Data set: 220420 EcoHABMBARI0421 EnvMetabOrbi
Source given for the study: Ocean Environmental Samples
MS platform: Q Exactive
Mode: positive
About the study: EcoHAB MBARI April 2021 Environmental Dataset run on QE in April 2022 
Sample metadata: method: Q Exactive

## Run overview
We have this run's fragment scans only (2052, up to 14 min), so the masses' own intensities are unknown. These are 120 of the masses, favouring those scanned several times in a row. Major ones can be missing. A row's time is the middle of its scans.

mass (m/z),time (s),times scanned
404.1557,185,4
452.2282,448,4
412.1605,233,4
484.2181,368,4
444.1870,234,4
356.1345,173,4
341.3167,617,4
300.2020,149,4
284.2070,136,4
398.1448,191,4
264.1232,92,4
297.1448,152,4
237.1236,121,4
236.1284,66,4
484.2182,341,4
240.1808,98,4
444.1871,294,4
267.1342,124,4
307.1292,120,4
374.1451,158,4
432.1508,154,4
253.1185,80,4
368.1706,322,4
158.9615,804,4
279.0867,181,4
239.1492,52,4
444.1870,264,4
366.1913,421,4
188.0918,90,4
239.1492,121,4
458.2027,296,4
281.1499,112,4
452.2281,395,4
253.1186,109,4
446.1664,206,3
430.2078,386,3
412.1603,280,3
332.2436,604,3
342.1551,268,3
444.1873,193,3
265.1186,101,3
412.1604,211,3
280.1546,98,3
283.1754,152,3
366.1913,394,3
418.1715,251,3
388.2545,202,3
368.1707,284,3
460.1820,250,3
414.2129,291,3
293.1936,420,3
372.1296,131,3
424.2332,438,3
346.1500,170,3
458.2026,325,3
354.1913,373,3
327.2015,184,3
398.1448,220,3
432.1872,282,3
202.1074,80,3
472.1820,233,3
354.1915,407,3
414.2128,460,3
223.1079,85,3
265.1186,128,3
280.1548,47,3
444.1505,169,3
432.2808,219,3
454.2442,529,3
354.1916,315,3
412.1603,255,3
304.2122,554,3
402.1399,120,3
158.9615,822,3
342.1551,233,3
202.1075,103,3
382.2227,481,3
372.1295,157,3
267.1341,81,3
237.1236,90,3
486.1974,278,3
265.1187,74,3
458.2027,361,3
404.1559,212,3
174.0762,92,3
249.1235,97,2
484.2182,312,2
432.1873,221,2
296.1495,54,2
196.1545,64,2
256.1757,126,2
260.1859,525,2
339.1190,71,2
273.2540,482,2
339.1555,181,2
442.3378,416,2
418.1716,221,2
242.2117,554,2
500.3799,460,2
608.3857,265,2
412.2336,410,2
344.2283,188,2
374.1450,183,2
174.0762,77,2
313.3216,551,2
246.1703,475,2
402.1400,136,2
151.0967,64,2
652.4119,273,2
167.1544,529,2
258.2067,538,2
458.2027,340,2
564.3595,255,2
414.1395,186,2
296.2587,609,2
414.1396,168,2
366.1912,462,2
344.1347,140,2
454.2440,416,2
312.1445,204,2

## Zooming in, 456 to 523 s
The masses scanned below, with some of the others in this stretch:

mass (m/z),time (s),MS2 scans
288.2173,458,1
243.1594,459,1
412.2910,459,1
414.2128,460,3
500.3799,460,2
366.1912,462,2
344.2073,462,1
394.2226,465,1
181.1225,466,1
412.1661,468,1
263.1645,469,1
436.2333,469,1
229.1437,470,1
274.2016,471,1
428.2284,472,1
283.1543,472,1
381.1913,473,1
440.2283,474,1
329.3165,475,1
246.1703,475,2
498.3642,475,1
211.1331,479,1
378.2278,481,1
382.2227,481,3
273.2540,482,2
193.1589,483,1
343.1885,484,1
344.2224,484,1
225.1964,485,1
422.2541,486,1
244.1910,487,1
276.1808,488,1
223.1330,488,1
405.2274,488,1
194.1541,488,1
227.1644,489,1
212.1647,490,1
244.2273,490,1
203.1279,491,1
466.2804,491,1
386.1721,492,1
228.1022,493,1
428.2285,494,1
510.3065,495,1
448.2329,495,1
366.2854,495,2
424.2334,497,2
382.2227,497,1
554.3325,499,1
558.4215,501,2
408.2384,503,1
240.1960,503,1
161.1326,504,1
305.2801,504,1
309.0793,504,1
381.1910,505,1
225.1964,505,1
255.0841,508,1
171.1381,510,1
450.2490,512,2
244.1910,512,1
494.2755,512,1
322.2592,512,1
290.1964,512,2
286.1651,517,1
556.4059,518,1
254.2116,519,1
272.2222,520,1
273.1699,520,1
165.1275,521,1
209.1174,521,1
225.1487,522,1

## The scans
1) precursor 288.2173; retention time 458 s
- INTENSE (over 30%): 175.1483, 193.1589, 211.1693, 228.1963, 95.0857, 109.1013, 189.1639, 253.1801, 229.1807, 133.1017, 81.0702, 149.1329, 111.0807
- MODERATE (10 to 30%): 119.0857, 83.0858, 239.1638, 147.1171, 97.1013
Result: Composition C15H30NO4+; not identified further. (p = 1.00).
Annotated peaks: 253.1801: C15H25O3+ (H2O + NH3 lost); 239.1638: C14H23O3+; 229.1807: C13H25O3+ (C2H5NO lost); 228.1963: C13H26NO2+ (C2H4O2 lost); 211.1693: C13H23O2+ (C2H7NO2 lost); 193.1589: C13H21O+; 189.1639: C14H21+; 175.1483: C13H19+; 149.1329: C11H17+; 147.1171: C11H15+; 133.1017: C10H13+; 119.0857: C9H11+; 111.0807: C7H11O+ (C8H19NO3 lost); 109.1013: C8H13+ (C7H17NO4 lost); 97.1013: C7H13+ (C8H17NO4 lost); 95.0857: C7H11+ (C8H19NO4 lost); 83.0858: C6H11+; 81.0702: C6H9+

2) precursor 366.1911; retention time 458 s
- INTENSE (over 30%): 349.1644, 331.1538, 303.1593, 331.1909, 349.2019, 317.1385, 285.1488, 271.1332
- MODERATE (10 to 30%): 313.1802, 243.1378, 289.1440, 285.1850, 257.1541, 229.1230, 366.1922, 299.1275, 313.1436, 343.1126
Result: Ion C19H28NO6+, likely [M+NH4]+ of C19H24O6; structure open. (p = 0.95).
Annotated peaks: 366.1922: C19H28NO6+ (precursor); 349.1644: C19H25O6+ (NH3 lost); 331.1538: C19H23O5+ (H2O + NH3 lost); 317.1385: C18H21O5+; 313.1436: C19H21O4+ (2 H2O + NH3 lost); 303.1593: C18H23O4+ (CH5NO2 lost); 299.1275: C18H19O4+; 289.1440: C17H21O4+ (C2H7NO2 lost); 285.1488: C18H21O3+; 271.1332: C17H19O3+; 257.1541: C17H21O2+ (C2H7NO4 lost); 243.1378: C16H19O2+ (C3H9NO4 lost); 229.1230: C15H17O2+ (C4H11NO4 lost)

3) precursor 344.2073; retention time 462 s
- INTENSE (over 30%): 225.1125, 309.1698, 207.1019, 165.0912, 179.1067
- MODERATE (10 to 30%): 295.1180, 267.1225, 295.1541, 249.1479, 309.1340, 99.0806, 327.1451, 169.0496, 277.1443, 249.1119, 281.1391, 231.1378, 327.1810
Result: Ion C17H30NO6+, likely [M+NH4]+ of C17H26O6; structure open. (p = 0.94).
Annotated peaks: 327.1810: C17H27O6+ (NH3 lost); 309.1698: C17H25O5+ (H2O + NH3 lost); 295.1541: C16H23O5+; 281.1391: C15H21O5+; 277.1443: C16H21O4+; 267.1225: C14H19O5+; 249.1479: C15H21O3+; 249.1119: C14H17O4+; 231.1378: C15H19O2+; 225.1125: C12H17O4+ (C5H13NO2 lost); 179.1067: C11H15O2+ (C6H15NO4 lost); 169.0496: C8H9O4+ (C9H21NO2 lost); 165.0912: C10H13O2+ (C7H17NO4 lost); 99.0806: C6H11O+

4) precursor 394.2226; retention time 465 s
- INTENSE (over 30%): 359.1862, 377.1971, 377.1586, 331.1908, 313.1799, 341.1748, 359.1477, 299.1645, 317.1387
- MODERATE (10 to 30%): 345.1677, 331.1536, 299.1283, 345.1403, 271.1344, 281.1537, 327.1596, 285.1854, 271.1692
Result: Ion C21H32NO6+, likely [M+NH4]+ of C21H28O6; structure open. (p = 0.97).
Annotated peaks: 377.1971: C21H29O6+ (NH3 lost); 359.1862: C21H27O5+ (H2O + NH3 lost); 341.1748: C21H25O4+ (2 H2O + NH3 lost); 331.1908: C20H27O4+ (CH5NO2 lost); 331.1536: C19H23O5+; 327.1596: C20H23O4+; 317.1387: C18H21O5+; 313.1799: C20H25O3+; 299.1645: C19H23O3+; 299.1283: C18H19O4+; 285.1854: C19H25O2+ (C2H7NO4 lost); 281.1537: C19H21O2+; 271.1692: C18H23O2+ (C3H9NO4 lost)

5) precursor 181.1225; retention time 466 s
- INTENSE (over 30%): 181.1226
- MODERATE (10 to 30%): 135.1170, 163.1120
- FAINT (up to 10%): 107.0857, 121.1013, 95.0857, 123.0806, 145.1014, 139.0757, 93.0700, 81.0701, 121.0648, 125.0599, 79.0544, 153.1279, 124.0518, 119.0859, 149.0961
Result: Dihydroactinidiolide, C11H16O2, [M+H]+, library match (level 2). SMILES CC1(C)CCCC2(C)OC(=O)C=C12.
Annotated peaks: 181.1226: C11H17O2+ (precursor); 163.1120: C11H15O+ (H2O lost); 153.1279: C10H17O+ (CO lost); 145.1014: C11H13+ (2 H2O lost); 139.0757: C8H11O2+ (C3H6 lost); 135.1170: C10H15+ (CH2O2 lost); 125.0599: C7H9O2+ (C4H8 lost); 123.0806: C8H11O+ (C3H6O lost); 121.1013: C9H13+ (C2H4O2 lost); 121.0648: C8H9O+ (C3H8O lost); 119.0859: C9H11+ (C2H6O2 lost); 107.0857: C8H11+ (C3H6O2 lost); 95.0857: C7H11+ (C4H6O2 lost); 93.0700: C7H9+ (C4H8O2 lost); 81.0701: C6H9+ (C5H8O2 lost); 79.0544: C6H7+ (C5H10O2 lost)

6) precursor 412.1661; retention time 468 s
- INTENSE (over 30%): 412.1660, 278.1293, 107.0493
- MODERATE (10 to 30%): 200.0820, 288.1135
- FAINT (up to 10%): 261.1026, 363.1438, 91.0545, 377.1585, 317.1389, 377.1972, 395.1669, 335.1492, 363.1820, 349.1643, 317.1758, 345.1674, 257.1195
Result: Coelenteramide, O=C(Cc1ccc(O)cc1)Nc1ncc(-c2ccc(O)cc2)nc1Cc1ccccc1; C25H21N3O3, [M+H]+. No standard was run. (p = 0.99). Class: Benzene and substituted derivatives.
Annotated peaks: 412.1660: C25H22N3O3+ (precursor); 288.1135: C18H14N3O+ (C7H8O2 lost); 278.1293: C17H16N3O+ (piece *Nc1ncc(-c2ccc(O)cc2)nc1Cc1ccccc1); 261.1026: C17H13N2O+ (piece *c1ncc(-c2ccc(O)cc2)nc1Cc1ccccc1); 200.0820: C11H10N3O+; 107.0493: C7H7O+ hydroxybenzyl; 91.0545: C7H7+ benzyl/tropylium
Ranked candidates for C25H21N3O3 [M+H]+: Coelenteramide, O=C(Cc1ccc(O)cc1)Nc1ncc(-c2ccc(O)cc2)nc1Cc1ccccc1 (0.99); none of these (0.01)

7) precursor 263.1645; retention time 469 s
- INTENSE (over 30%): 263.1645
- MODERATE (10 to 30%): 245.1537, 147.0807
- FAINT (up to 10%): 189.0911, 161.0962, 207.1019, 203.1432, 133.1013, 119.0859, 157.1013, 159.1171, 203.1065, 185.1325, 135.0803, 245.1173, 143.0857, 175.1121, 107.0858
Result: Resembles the [M+H]+ spectrum of Damsin (C=C1C(=O)OC2C1CCC(C)C1CCC(=O)C12C, m/z 249.1485); the precursor differs by +CH2. Formula C16H22O3, [M+H]+. The link is tentative.
Annotated peaks: 263.1645: C16H23O3+ (precursor); 245.1537: C16H21O2+ (H2O lost); 203.1432: C14H19O+ (C2H4O2 lost); 203.1065: C13H15O2+ (C3H8O lost); 189.0911: C12H13O2+ (C4H10O lost); 185.1325: C14H17+ (C2H6O3 lost); 175.1121: C12H15O+ (C4H8O2 lost); 161.0962: C11H13O+ (C5H10O2 lost); 159.1171: C12H15+ (C4H8O3 lost); 157.1013: C12H13+ (C4H10O3 lost); 147.0807: C10H11O+ (C6H12O2 lost); 143.0857: C11H11+ (C5H12O3 lost); 135.0803: C9H11O+ (C7H12O2 lost); 133.1013: C10H13+ (C6H10O3 lost); 119.0859: C9H11+ (C7H12O3 lost); 107.0858: C8H11+ (C8H12O3 lost)

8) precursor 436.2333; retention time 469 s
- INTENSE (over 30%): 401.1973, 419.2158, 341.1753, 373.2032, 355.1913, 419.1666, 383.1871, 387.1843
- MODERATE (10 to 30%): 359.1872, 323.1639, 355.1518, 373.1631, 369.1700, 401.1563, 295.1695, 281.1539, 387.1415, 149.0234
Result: Ion C23H34NO7+, likely [M+NH4]+ of C23H30O7; structure open. (p = 0.94).
Annotated peaks: 401.1973: C23H29O6+ (H2O + NH3 lost); 369.1700: C22H25O5+; 355.1913: C22H27O4+; 341.1753: C21H25O4+; 323.1639: C21H23O3+; 295.1695: C20H23O2+; 149.0234: C8H5O3+

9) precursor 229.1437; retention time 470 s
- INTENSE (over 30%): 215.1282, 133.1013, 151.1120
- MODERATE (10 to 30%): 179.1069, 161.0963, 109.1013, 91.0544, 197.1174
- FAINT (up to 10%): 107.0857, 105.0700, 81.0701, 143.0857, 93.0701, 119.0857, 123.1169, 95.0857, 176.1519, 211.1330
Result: Composition C12H21O4+; not identified further. (p = 1.00).
Annotated peaks: 215.1282: C11H19O4+ (CH2 lost); 197.1174: C11H17O3+ (CH4O lost); 179.1069: C11H15O2+; 161.0963: C11H13O+; 151.1120: C10H15O+ (C2H6O3 lost); 143.0857: C11H11+; 133.1013: C10H13+; 119.0857: C9H11+; 109.1013: C8H13+ (C4H8O4 lost); 107.0857: C8H11+ (C4H10O4 lost); 105.0700: C8H9+; 93.0701: C7H9+ (C5H12O4 lost); 91.0544: C7H7+; 81.0701: C6H9+ (C6H12O4 lost)

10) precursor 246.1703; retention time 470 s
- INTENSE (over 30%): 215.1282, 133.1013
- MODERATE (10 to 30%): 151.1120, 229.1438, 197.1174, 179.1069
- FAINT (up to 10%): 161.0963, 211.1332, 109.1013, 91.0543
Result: Composition C12H24NO4+; not identified further. (p = 1.00).
Annotated peaks: 229.1438: C12H21O4+ (NH3 lost); 215.1282: C11H19O4+ (CH5N lost); 211.1332: C12H19O3+ (H2O + NH3 lost); 197.1174: C11H17O3+; 179.1069: C11H15O2+; 161.0963: C11H13O+; 151.1120: C10H15O+; 133.1013: C10H13+; 109.1013: C8H13+ (C4H11NO4 lost); 91.0543: C7H7+

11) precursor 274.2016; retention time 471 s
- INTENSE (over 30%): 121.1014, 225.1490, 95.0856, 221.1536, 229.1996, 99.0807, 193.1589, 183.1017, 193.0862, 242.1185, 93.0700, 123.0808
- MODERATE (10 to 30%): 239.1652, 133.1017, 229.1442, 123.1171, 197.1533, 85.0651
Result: Ion C14H28NO4+, likely [M+NH4]+ of C14H24O4; structure open. (p = 0.91).
Annotated peaks: 239.1652: C14H23O3+ (H2O + NH3 lost); 229.1442: C12H21O4+ (C2H7N lost); 225.1490: C13H21O3+; 221.1536: C14H21O2+ (2 H2O + NH3 lost); 197.1533: C12H21O2+ (C2H7NO2 lost); 193.1589: C13H21O+; 133.1017: C10H13+; 123.1171: C9H15+ (C5H13NO4 lost); 123.0808: C8H11O+; 121.1014: C9H13+; 99.0807: C6H11O+ (C8H17NO3 lost); 95.0856: C7H11+ (C7H17NO4 lost); 93.0700: C7H9+; 85.0651: C5H9O+ (C9H19NO3 lost)

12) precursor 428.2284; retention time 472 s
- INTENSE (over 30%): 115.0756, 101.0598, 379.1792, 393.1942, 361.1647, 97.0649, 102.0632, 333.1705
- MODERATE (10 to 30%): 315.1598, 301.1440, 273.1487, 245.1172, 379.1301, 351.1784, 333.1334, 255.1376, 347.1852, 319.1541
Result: Ion C21H34NO8+, likely [M+NH4]+ of C21H30O8; structure open. (p = 0.96).
Annotated peaks: 361.1647: C20H25O6+; 347.1852: C20H27O5+; 333.1705: C19H25O5+; 333.1334: C18H21O6+; 319.1541: C18H23O5+; 315.1598: C19H23O4+; 301.1440: C18H21O4+; 115.0756: C6H11O2+; 101.0598: C5H9O2+; 97.0649: C6H9O+

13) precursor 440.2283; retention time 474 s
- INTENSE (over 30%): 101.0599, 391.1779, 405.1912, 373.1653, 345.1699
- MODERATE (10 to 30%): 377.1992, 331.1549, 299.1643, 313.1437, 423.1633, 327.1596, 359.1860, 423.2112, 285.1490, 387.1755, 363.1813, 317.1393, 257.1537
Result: Ion C22H34NO8+, likely [M+NH4]+ of C22H30O8; structure open. (p = 0.94).
Annotated peaks: 405.1912: C22H29O7+ (H2O + NH3 lost); 373.1653: C21H25O6+; 363.1813: C20H27O6+ (C2H7NO2 lost); 359.1860: C21H27O5+; 345.1699: C20H25O5+; 331.1549: C19H23O5+; 327.1596: C20H23O4+; 313.1437: C19H21O4+; 299.1643: C19H23O3+; 257.1537: C17H21O2+ (C5H13NO6 lost); 101.0599: C5H9O2+

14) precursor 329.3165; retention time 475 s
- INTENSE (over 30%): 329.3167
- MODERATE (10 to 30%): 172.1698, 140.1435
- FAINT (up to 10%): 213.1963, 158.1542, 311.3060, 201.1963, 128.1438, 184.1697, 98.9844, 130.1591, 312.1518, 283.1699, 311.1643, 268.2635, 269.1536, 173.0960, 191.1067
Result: Ion C19H41N2O2+, likely [M+H]+ of C19H40N2O2; structure open. (p = 0.94).
Annotated peaks: 329.3167: C19H41N2O2+ (precursor); 311.3060: C19H39N2O+ (H2O lost); 268.2635: C17H34NO+ (C2H7NO lost); 213.1963: C12H25N2O+ (C7H16O lost); 201.1963: C11H25N2O+ (C8H16O lost); 184.1697: C11H22NO+ (C8H19NO lost); 172.1698: C10H22NO+ (C9H19NO lost); 158.1542: C9H20NO+ (C10H21NO lost); 140.1435: C9H18N+ (C10H23NO2 lost); 130.1591: C8H20N+ (C11H21NO2 lost); 128.1438: C8H18N+
Ranked candidates for C19H40N2O2 [M+H]+: CCCCCCCCNC(=O)CCNCCC(O)CCCCC (in silico) (0.11); none of these (0.89)

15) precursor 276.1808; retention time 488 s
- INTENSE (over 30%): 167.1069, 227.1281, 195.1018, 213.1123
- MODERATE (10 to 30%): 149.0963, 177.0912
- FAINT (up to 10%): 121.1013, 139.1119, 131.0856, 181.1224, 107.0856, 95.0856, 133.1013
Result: Ion C13H26NO5+, likely [M+NH4]+ of C13H22O5; structure open. (p = 1.00).
Annotated peaks: 227.1281: C12H19O4+; 213.1123: C11H17O4+; 195.1018: C11H15O3+; 181.1224: C11H17O2+; 177.0912: C11H13O2+; 167.1069: C10H15O2+; 149.0963: C10H13O+; 139.1119: C9H15O+ (C4H11NO4 lost); 131.0856: C10H11+; 121.1013: C9H13+; 107.0856: C8H11+; 95.0856: C7H11+ (C6H15NO5 lost)
Ranked candidates for C13H22O5 [M+NH4]+: dimethyl 4-oxoundecanedioate, COC(=O)CCCCCCC(=O)CCC(=O)OC (0.43); dimethyl 6-oxoundecanedioate, COC(=O)CCCCC(=O)CCCCC(=O)OC (0.09); dimethyl 5-oxoundecanedioate, COC(=O)CCCCCC(=O)CCCC(=O)OC (0.06); dimethyl 2-(4-oxobutyl)heptanedioate, COC(=O)CCCCC(CCCC=O)C(=O)OC (0.06); none of these (0.36)

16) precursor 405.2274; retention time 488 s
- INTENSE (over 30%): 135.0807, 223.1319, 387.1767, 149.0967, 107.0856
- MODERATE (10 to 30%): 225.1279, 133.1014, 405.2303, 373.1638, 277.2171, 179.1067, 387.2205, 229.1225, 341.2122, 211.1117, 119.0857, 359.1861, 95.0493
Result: Composition C23H33O6+; not identified further. (p = 0.92).
Annotated peaks: 405.2303: C23H33O6+ (precursor); 359.1861: C21H27O5+ (C2H6O lost); 341.2122: C22H29O3+ (CH2O2 + H2O lost); 277.2171: C18H29O2+ (C5H4O4 lost); 229.1225: C15H17O2+ (C8H16O4 lost); 225.1279: C16H17O+ (C7H16O5 lost); 211.1117: C15H15O+ (C8H18O5 lost); 179.1067: C11H15O2+; 149.0967: C10H13O+; 135.0807: C9H11O+; 133.1014: C10H13+; 119.0857: C9H11+; 107.0856: C8H11+; 95.0493: C6H7O+

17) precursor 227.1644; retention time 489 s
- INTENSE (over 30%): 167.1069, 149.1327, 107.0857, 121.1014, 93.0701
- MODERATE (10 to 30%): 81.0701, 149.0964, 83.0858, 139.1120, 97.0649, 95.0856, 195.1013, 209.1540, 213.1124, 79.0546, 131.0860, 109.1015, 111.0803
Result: Composition C13H23O3+; not identified further. (p = 1.00).
Annotated peaks: 209.1540: C13H21O2+ (H2O lost); 167.1069: C10H15O2+ (C3H8O lost); 149.1327: C11H17+ (C2H6O3 lost); 149.0964: C10H13O+; 139.1120: C9H15O+ (C4H8O2 lost); 131.0860: C10H11+; 121.1014: C9H13+ (C4H10O3 lost); 111.0803: C7H11O+ (C6H12O2 lost); 109.1015: C8H13+ (C5H10O3 lost); 107.0857: C8H11+ (C5H12O3 lost); 97.0649: C6H9O+ (C7H14O2 lost); 95.0856: C7H11+ (C6H12O3 lost); 93.0701: C7H9+ (C6H14O3 lost); 83.0858: C6H11+ (C7H12O3 lost); 81.0701: C6H9+ (C7H14O3 lost); 79.0546: C6H7+ (C7H16O3 lost)

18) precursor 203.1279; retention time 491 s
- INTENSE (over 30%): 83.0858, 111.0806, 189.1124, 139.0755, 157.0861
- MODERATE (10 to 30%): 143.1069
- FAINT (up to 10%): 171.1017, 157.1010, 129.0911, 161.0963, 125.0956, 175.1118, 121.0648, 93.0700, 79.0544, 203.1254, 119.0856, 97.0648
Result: Ion C10H19O4+, likely [M+H]+ of C10H18O4; structure open. (p = 0.99).
Annotated peaks: 189.1124: C9H17O4+ (CH2 lost); 171.1017: C9H15O3+ (CH4O lost); 157.0861: C8H13O3+ (C2H6O lost); 143.1069: C8H15O2+ (C2H4O2 lost); 139.0755: C8H11O2+; 129.0911: C7H13O2+ (C3H6O2 lost); 125.0956: C8H13O+ (C2H6O3 lost); 121.0648: C8H9O+; 111.0806: C7H11O+ (C3H8O3 lost); 93.0700: C7H9+; 83.0858: C6H11+ (C4H8O4 lost); 79.0544: C6H7+
Ranked candidates for C10H18O4 [M+H]+: 8-ethoxy-8-oxooctanoic acid, CCOC(=O)CCCCCCC(=O)O (0.18); Dimethyl suberate, COC(=O)CCCCCCC(=O)OC (0.13); Sebacic acid, O=C(O)CCCCCCCCC(=O)O (0.09); COC(=O)CCCCCCCC(=O)O (0.08); none of these (0.52)

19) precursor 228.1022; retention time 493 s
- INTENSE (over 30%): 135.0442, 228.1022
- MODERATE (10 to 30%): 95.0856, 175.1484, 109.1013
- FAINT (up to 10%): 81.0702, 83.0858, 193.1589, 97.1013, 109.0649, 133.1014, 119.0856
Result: Composition C14H14NO2+; not identified further. (p = 1.00). Class: Benzene and substituted derivatives.
Annotated peaks: 228.1022: C14H14NO2+ (precursor); 135.0442: C8H7O2+ (C6H7N lost); 109.0649: C7H9O+ (C7H5NO lost); 81.0702: C6H9+ (C8H5NO2 lost)

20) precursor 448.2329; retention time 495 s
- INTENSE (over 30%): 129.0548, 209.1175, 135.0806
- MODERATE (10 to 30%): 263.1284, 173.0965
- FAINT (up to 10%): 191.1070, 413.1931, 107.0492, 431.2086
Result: Ion C24H34NO7+, likely [M+NH4]+ of C24H30O7; structure open. (p = 0.98).
Annotated peaks: 263.1284: C15H19O4+ (C9H15NO3 lost); 209.1175: C12H17O3+; 191.1070: C12H15O2+; 173.0965: C12H13O+; 135.0806: C9H11O+; 129.0548: C6H9O3+; 107.0492: C7H7O+
Ranked candidates for C24H30O7 [M+NH4]+: C=CC(=O)OCC(O)COc1ccc(C(C)(C)c2ccc(OCC(O)CO)cc2)cc1 (in silico) (0.20); none of these (0.80)

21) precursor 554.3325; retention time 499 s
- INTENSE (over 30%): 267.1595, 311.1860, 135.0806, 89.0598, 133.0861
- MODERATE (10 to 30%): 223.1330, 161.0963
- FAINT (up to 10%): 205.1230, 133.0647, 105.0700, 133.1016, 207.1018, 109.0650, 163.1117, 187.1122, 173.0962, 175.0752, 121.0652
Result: Ion C29H48NO9+, likely [M+NH4]+ of C29H44O9; structure open. (p = 0.96).
Annotated peaks: 311.1860: C17H27O5+; 267.1595: C15H23O4+; 223.1330: C13H19O3+; 205.1230: C13H17O2+; 161.0963: C11H13O+; 135.0806: C9H11O+; 133.0861: C6H13O3+; 133.0647: C9H9O+; 105.0700: C8H9+; 89.0598: C4H9O2+
Ranked candidates for C29H44O9 [M+NH4]+: CC(C)(c1ccc(OCCOCCOCCO)cc1)c1ccc(OCCOCCOCCOCCO)cc1 (in silico) (0.16); CC(C)(c1ccc(OCCOCCOCCO)cc1)c1ccc(OCCOCCOCCO)c(CCO)c1 (0.06); none of these (0.78)

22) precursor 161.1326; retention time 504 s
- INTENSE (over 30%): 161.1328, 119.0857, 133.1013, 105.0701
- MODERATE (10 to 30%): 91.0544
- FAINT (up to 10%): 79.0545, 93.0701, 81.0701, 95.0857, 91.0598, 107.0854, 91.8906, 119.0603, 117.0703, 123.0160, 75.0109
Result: Composition C12H17+; not identified further. (p = 0.99).
Annotated peaks: 161.1328: C12H17+ (precursor); 133.1013: C10H13+ (C2H4 lost); 119.0857: C9H11+ (C3H6 lost); 117.0703: C9H9+ (C3H8 lost); 107.0854: C8H11+ (C4H6 lost); 105.0701: C8H9+ (C4H8 lost); 95.0857: C7H11+ (C5H6 lost); 93.0701: C7H9+ (C5H8 lost); 91.0544: C7H7+ (C5H10 lost); 81.0701: C6H9+ (C6H8 lost); 79.0545: C6H7+ (C6H10 lost)

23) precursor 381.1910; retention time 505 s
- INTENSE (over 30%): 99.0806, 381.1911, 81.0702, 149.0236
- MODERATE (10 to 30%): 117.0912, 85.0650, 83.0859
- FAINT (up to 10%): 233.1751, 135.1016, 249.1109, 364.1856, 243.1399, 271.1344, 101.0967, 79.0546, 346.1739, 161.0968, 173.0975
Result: Ion C20H29O7+, likely [M+H]+ of C20H28O7; structure open. (p = 0.84).
Annotated peaks: 381.1911: C20H29O7+ (precursor); 233.1751: C12H25O4+ (C8H4O3 lost); 161.0968: C11H13O+; 149.0236: C8H5O3+; 135.1016: C6H15O3+; 117.0912: C6H13O2+; 101.0967: C6H13O+; 99.0806: C6H11O+; 85.0650: C5H9O+; 83.0859: C6H11+; 81.0702: C6H9+; 79.0546: C6H7+

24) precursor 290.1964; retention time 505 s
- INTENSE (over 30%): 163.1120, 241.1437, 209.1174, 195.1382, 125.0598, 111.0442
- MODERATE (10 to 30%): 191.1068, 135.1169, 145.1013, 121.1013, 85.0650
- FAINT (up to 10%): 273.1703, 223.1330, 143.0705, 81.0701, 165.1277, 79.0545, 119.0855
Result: Composition C14H28NO5+; not identified further. (p = 1.00).
Annotated peaks: 273.1703: C14H25O5+ (NH3 lost); 241.1437: C13H21O4+; 223.1330: C13H19O3+; 209.1174: C12H17O3+; 195.1382: C12H19O2+; 191.1068: C12H15O2+; 165.1277: C11H17O+; 163.1120: C11H15O+; 145.1013: C11H13+; 143.0705: C7H11O3+ (C7H17NO2 lost); 135.1169: C10H15+; 125.0598: C7H9O2+; 121.1013: C9H13+; 111.0442: C6H7O2+; 85.0650: C5H9O+; 81.0701: C6H9+; 79.0545: C6H7+

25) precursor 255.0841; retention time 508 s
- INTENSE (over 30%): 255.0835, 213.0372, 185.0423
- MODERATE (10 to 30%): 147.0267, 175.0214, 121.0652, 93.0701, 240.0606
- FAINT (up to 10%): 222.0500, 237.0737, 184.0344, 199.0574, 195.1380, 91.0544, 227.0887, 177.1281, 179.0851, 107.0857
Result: Composition C16H15OS+; not identified further. (p = 1.00).
Annotated peaks: 255.0835: C16H15OS+ (precursor); 240.0606: C15H12OS+•; 237.0737: C16H13S+ (H2O lost); 227.0887: C15H15S+ (CO lost); 213.0372: C13H9OS+ (C3H6 lost); 199.0574: C13H11S+ (C3H4O lost); 185.0423: C12H9S+ (C4H6O lost); 179.0851: C14H11+ (C2H4OS lost); 175.0214: C10H7OS+ (C6H8 lost); 147.0267: C9H7S+ (C7H8O lost); 121.0652: C8H9O+ (C8H6S lost); 107.0857: C8H11+ (C8H4OS lost); 93.0701: C7H9+ (C9H6OS lost); 91.0544: C7H7+ (C9H8OS lost)

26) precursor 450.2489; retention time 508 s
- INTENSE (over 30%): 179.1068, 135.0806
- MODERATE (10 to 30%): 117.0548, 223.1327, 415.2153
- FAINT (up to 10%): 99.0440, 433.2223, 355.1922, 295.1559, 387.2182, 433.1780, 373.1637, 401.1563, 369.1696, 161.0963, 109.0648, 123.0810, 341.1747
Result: Ion C24H36NO7+, likely [M+NH4]+ of C24H32O7; structure open. (p = 0.93).
Annotated peaks: 433.2223: C24H33O7+ (NH3 lost); 387.2182: C23H31O5+ (CH5NO2 lost); 369.1696: C22H25O5+; 341.1747: C21H25O4+; 223.1327: C13H19O3+; 179.1068: C11H15O2+; 161.0963: C11H13O+; 135.0806: C9H11O+; 123.0810: C8H11O+; 117.0548: C5H9O3+; 109.0648: C7H9O+; 99.0440: C5H7O2+

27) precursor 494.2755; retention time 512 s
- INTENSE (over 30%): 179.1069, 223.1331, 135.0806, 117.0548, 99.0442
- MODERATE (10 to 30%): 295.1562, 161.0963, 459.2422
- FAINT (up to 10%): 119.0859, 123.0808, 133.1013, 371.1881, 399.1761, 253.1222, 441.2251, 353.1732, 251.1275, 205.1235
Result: By mass alone: 135.0806 C9H11O+, 133.1013 C10H13+, 123.0808 C8H11O+, 119.0859 C9H11+, 117.0548 C5H9O3+, 99.0442 C5H7O2+. Formula: undetermined. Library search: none.

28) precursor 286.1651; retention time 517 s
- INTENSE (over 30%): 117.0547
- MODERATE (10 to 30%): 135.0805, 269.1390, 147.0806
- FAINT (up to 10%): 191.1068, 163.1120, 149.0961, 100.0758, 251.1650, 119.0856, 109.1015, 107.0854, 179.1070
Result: Composition C14H24NO5+; not identified further. (p = 0.99).
Annotated peaks: 269.1390: C14H21O5+ (NH3 lost); 191.1068: C12H15O2+; 163.1120: C11H15O+ (C3H9NO4 lost); 149.0961: C10H13O+ (C4H11NO4 lost); 147.0806: C10H11O+; 135.0805: C9H11O+ (C5H13NO4 lost); 119.0856: C9H11+ (C5H13NO5 lost); 117.0547: C5H9O3+ (C9H15NO2 lost)

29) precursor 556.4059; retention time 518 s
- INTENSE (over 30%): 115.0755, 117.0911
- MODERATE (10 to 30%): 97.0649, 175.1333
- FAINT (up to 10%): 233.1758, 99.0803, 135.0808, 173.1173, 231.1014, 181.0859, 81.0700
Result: Ion C27H58NO10+, likely [M+NH4]+ of C27H54O10; structure open. (p = 0.94).
Annotated peaks: 233.1758: C12H25O4+; 175.1333: C9H19O3+; 117.0911: C6H13O2+; 115.0755: C6H11O2+; 99.0803: C6H11O+; 97.0649: C6H9O+

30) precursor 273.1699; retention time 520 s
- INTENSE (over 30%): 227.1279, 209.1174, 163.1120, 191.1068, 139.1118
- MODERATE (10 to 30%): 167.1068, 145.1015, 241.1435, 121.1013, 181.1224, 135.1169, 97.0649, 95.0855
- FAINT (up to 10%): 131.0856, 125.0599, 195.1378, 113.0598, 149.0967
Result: Ion C14H25O5+, likely [M+H]+ of C14H24O5; structure open. (p = 1.00).
Annotated peaks: 241.1435: C13H21O4+ (CH4O lost); 227.1279: C12H19O4+ (C2H6O lost); 209.1174: C12H17O3+; 195.1378: C12H19O2+ (C2H6O3 lost); 191.1068: C12H15O2+; 181.1224: C11H17O2+ (C3H8O3 lost); 167.1068: C10H15O2+ (C4H10O3 lost); 163.1120: C11H15O+; 149.0967: C10H13O+; 145.1015: C11H13+; 139.1118: C9H15O+ (C5H10O4 lost); 135.1169: C10H15+ (C4H10O5 lost); 131.0856: C10H11+; 125.0599: C7H9O2+ (C7H16O3 lost); 121.1013: C9H13+ (C5H12O5 lost); 113.0598: C6H9O2+ (C8H16O3 lost); 97.0649: C6H9O+ (C8H16O4 lost); 95.0855: C7H11+ (C7H14O5 lost)

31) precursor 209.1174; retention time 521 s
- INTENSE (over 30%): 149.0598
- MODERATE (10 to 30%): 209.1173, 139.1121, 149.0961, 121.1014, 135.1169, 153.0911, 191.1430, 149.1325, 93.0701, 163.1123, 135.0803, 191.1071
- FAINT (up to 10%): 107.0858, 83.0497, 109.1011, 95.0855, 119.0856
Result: Composition C12H17O3+; not identified further. (p = 0.99).
Annotated peaks: 209.1173: C12H17O3+ (precursor); 191.1071: C12H15O2+ (H2O lost); 163.1123: C11H15O+ (CH2O2 lost); 153.0911: C9H13O2+ (C3H4O lost); 149.0961: C10H13O+ (C2H4O2 lost); 149.0598: C9H9O2+ (C3H8O lost); 139.1121: C9H15O+ (C3H2O2 lost); 135.1169: C10H15+ (C2H2O3 lost); 135.0803: C9H11O+ (C3H6O2 lost); 121.1014: C9H13+ (C3H4O3 lost); 119.0856: C9H11+ (C3H6O3 lost); 109.1011: C8H13+ (C4H4O3 lost); 107.0858: C8H11+ (C4H6O3 lost); 95.0855: C7H11+ (C5H6O3 lost); 93.0701: C7H9+ (C5H8O3 lost); 83.0497: C5H7O+ (C7H10O2 lost)

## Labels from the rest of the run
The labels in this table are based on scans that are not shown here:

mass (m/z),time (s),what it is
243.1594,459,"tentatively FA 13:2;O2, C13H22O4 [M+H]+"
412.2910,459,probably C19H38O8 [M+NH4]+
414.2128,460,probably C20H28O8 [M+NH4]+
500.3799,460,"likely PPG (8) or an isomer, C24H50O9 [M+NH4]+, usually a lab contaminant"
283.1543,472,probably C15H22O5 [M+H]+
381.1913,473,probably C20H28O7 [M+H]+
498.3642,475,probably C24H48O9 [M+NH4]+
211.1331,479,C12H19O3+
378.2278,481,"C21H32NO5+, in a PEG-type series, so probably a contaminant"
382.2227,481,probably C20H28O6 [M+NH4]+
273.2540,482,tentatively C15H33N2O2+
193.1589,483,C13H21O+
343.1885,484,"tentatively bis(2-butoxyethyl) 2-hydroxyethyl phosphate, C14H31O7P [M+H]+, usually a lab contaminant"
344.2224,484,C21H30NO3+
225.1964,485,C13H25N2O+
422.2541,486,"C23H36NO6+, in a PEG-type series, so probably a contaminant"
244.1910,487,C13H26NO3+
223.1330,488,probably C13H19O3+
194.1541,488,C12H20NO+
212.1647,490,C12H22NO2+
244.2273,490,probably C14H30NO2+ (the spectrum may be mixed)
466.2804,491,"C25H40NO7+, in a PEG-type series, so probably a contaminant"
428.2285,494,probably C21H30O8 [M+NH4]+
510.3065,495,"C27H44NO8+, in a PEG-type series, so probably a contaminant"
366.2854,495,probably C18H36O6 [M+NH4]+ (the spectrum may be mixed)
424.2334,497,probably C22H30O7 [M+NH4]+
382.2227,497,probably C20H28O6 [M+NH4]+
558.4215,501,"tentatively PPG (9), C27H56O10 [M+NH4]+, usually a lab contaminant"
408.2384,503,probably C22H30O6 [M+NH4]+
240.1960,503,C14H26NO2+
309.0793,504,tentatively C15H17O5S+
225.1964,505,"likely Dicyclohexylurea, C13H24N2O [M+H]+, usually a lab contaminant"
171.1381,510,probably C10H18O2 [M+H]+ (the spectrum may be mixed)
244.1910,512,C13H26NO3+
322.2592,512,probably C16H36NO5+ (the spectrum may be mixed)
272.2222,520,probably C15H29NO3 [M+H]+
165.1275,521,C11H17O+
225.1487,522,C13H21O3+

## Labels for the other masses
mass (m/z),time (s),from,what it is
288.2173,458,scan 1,C15H30NO4+
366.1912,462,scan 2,probably C19H24O6 [M+NH4]+
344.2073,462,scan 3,probably C17H26O6 [M+NH4]+
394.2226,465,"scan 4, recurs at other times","probably C21H28O6 [M+NH4]+ (perhaps background, or a peak's tail)"
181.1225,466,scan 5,"putatively Dihydroactinidiolide, C11H16O2 [M+H]+"
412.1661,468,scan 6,"Coelenteramide, C25H21N3O3 [M+H]+"
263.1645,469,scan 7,probably C16H22O3 [M+H]+
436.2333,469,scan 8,probably C23H30O7 [M+NH4]+
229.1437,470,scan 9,C12H21O4+
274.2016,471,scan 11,probably C14H24O4 [M+NH4]+
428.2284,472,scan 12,probably C21H30O8 [M+NH4]+
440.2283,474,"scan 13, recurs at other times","probably C22H30O8 [M+NH4]+ (perhaps background, or a peak's tail)"
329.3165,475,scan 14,probably C19H40N2O2 [M+H]+
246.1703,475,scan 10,C12H24NO4+
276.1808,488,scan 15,probably C13H22O5 [M+NH4]+
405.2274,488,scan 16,C23H33O6+
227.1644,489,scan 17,C13H23O3+
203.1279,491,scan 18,probably C10H18O4 [M+H]+
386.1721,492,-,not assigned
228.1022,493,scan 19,C14H14NO2+
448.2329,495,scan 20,probably C24H30O7 [M+NH4]+
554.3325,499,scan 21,"probably C29H44O9 [M+NH4]+, in a PEG-type series, so probably a contaminant"
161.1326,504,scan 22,C12H17+
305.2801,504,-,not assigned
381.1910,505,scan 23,probably C20H28O7 [M+H]+
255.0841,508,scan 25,C16H15OS+
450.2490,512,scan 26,probably C24H32O7 [M+NH4]+
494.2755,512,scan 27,not assigned
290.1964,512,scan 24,C14H28NO5+
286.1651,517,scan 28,C14H24NO5+
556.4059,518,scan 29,probably C27H54O10 [M+NH4]+
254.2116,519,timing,probably [M+H-H2O]+ of the molecule that gives 272.2222 (C15H29NO3)
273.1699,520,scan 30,probably C14H24O5 [M+H]+
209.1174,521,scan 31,C12H17O3+

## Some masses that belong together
- At 520 s, 2 masses probably come from one molecule, C15H29NO3: 272.2222 [M+H]+ and 254.2116 [M+H-H2O]+.